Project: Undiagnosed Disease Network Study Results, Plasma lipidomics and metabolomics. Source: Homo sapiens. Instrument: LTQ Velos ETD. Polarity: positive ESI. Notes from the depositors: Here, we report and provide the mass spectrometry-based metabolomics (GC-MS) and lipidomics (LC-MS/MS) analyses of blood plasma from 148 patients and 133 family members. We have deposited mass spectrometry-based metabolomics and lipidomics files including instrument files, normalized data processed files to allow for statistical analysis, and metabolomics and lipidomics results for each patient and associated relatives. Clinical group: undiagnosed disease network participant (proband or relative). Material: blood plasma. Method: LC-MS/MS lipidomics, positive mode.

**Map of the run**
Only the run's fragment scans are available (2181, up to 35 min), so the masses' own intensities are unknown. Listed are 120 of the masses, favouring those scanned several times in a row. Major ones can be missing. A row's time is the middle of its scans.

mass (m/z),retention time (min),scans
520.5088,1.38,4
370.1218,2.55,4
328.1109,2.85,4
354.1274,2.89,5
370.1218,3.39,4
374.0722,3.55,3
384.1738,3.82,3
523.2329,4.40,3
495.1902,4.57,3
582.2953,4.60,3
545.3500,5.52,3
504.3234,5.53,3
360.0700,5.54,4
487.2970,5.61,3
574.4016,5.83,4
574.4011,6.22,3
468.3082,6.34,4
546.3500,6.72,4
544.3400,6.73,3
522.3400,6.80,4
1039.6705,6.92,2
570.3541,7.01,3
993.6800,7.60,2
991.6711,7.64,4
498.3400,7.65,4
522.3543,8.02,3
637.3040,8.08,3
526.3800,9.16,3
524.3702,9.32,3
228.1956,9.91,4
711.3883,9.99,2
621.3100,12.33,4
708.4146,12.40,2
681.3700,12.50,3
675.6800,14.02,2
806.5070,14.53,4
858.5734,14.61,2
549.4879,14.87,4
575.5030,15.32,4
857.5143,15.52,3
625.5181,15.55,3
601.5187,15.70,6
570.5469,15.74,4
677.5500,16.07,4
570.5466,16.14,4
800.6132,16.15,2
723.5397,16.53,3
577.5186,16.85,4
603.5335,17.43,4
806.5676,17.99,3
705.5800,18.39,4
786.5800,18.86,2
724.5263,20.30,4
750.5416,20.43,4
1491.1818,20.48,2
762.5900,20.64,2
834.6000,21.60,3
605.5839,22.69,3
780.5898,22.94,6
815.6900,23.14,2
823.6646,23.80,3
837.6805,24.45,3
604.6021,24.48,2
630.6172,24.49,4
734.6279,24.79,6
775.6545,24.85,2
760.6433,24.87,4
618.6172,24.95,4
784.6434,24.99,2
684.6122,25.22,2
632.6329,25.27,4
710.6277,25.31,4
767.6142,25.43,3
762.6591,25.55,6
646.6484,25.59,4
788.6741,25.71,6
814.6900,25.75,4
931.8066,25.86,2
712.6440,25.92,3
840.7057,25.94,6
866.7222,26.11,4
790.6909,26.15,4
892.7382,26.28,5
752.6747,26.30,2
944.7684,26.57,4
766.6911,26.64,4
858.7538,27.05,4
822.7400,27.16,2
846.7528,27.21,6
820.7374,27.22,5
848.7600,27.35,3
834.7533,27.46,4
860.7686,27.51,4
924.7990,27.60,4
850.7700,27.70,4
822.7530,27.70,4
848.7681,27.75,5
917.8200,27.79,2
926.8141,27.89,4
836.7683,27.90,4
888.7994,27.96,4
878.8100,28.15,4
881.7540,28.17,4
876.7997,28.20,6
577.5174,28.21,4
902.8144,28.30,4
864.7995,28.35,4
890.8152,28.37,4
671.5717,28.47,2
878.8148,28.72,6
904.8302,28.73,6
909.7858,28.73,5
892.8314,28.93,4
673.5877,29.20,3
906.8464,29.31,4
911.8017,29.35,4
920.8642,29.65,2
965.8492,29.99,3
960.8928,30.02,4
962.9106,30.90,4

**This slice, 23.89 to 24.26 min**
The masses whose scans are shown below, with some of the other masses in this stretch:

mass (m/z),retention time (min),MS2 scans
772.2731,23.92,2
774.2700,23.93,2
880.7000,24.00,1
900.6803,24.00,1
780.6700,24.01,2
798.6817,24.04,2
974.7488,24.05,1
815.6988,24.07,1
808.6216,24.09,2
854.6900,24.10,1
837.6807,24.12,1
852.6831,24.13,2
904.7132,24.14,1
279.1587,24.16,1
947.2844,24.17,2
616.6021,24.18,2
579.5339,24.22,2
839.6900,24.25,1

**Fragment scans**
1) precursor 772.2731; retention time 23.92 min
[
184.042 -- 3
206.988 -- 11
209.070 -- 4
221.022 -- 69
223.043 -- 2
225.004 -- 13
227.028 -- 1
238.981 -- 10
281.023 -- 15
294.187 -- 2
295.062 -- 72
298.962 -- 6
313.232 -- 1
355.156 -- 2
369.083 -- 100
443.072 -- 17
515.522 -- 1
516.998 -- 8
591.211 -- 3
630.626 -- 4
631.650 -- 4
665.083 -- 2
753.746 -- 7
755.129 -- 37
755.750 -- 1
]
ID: Likely siloxane background ion. A better scan would help confirm this.

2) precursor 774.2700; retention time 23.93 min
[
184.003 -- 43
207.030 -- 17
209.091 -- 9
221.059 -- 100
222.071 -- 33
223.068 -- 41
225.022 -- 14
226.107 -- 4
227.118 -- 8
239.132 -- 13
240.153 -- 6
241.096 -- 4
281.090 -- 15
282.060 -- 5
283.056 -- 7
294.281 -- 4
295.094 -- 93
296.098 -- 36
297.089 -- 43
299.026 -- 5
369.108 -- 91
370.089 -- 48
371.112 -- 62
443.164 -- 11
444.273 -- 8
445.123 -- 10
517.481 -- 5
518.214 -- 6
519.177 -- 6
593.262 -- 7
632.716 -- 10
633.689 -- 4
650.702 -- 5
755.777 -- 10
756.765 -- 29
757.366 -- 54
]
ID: Likely siloxane background ion. A better scan would help confirm this.

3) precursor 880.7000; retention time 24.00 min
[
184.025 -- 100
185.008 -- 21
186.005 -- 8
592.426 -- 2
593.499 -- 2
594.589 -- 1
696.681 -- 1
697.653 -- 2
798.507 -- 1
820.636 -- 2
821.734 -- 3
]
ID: Ion formula probably C52H97NO7P+. What was isolated is the M+2 isotope of that ion.

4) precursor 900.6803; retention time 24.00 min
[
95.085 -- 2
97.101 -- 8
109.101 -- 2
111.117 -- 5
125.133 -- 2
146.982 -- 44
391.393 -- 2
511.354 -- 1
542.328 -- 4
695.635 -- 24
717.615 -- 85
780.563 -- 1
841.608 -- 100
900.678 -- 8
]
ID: Fragment formulas: 841.608 C49H87NaO7P+, 695.635 C47H83O3+, 146.982 C2H5NaO4P+, 111.117 C8H15+, 97.101 C7H13+. Ion C52H96NNaO7P+, likely [M+Na]+ of C52H96NO7P; structure open.

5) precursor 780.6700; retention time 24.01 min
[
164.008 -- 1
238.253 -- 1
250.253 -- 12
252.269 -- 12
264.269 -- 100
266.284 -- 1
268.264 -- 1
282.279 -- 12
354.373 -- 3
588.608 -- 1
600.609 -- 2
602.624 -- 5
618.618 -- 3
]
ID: Peaks explained: 282.279 C18H36NO+, 264.269 C18H34N+, 252.269 C17H34N+, 250.253 C17H32N+. Ion C47H90NO7+, likely [M+H-H2O]+ of C47H91NO8; structure open. Likely class: Sphingolipids.

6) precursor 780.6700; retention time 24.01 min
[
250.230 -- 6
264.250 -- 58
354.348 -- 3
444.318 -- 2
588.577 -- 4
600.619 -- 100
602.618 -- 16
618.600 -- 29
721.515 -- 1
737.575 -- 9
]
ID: The ion is C47H90NO7+. A better scan would help confirm this.

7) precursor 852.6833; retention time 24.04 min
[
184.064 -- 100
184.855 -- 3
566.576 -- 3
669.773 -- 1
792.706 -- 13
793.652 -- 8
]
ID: Ion formula probably C50H95NO7P+. A better scan would help confirm this.

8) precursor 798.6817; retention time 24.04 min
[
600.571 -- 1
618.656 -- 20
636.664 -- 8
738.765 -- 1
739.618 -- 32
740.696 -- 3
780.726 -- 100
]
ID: The ion is C47H92NO8+. A better scan would help confirm this. Much of the strong signal is not assigned to this ion.

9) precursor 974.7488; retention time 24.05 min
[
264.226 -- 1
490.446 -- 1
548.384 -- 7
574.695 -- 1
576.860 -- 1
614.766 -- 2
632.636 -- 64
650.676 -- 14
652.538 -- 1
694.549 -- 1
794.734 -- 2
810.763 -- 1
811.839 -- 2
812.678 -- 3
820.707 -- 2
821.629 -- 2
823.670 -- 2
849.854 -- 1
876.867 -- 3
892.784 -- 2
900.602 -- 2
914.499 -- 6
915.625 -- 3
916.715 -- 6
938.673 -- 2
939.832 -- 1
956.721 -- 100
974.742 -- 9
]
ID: The ion is C54H104NO13+.

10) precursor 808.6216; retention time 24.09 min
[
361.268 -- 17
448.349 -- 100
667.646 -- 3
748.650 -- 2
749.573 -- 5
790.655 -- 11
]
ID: Ion formula probably C47H87NO7P+.

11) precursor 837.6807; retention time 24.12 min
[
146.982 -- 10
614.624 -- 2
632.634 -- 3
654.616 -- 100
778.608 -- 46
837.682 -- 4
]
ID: Neutral losses: C3H9N to 778.608. Assigned ions: 778.608 C44H86NNaO6P+, 146.982 C2H5NaO4P+. Probably SM 42:1;O2, C47H95N2O6P, as [M+Na]+.

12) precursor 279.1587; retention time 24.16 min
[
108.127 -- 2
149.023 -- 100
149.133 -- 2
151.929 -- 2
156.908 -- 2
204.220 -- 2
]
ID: Ion C16H23O4+, likely [M+H]+ of C16H22O4; structure open.
Structure candidates for C16H22O4 [M+H]+, most likely first: Diisobutyl phthalate, CC(C)COC(=O)c1ccccc1C(=O)OCC(C)C, p=0.29; Dibutyl phthalate, CCCCOC(=O)c1ccccc1C(=O)OCCCC, p=0.07; Octyl hydrogen phthalate, CCCCCCCCOC(=O)c1ccccc1C(=O)O, p=0.06; other, p=0.58

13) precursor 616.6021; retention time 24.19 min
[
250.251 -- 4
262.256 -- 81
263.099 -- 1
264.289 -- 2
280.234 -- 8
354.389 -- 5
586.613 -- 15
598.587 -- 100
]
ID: The ion is C41H78NO2+. A better scan would help confirm this.

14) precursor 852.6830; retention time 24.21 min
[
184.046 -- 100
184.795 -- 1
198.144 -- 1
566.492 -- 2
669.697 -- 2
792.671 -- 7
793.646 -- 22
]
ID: Ion formula probably C50H95NO7P+. A better scan would help confirm this.

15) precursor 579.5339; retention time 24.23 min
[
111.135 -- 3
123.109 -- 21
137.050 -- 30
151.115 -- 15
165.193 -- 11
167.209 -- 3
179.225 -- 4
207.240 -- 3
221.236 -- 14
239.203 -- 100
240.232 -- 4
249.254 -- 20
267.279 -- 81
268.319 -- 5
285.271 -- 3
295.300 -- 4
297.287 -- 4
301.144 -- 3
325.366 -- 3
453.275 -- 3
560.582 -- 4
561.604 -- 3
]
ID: The ion is C37H71O4+. A better scan would help confirm this.

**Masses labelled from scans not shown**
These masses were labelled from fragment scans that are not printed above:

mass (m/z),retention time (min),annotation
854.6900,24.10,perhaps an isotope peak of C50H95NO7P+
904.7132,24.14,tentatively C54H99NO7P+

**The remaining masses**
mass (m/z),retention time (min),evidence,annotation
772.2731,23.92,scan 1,probably a siloxane background ion
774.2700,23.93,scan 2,probably a siloxane background ion
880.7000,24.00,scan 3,perhaps an isotope peak of C52H97NO7P+
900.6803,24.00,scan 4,probably C52H96NO7P [M+Na]+
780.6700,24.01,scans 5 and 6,probably C47H91NO8 [M+H-H2O]+
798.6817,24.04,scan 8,probably C47H92NO8+ (the spectrum may be mixed)
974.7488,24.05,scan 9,probably C54H104NO13+
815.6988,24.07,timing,probably [M+H]+ of the molecule that gives 837.6807 (likely SM 42:1;O2)
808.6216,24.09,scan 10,tentatively C47H87NO7P+
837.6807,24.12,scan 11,"likely SM 42:1;O2, C47H95N2O6P [M+Na]+"
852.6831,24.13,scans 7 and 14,tentatively C50H95NO7P+
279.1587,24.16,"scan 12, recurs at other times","probably C16H22O4 [M+H]+ (perhaps background, or a peak's tail)"
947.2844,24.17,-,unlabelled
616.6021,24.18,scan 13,probably C41H78NO2+
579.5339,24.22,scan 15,probably C37H71O4+
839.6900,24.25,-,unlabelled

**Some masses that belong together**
- At 24.12 min, 2 masses probably come from one molecule, likely SM 42:1;O2 (C47H95N2O6P): 837.6807 [M+Na]+ and 815.6988 [M+H]+.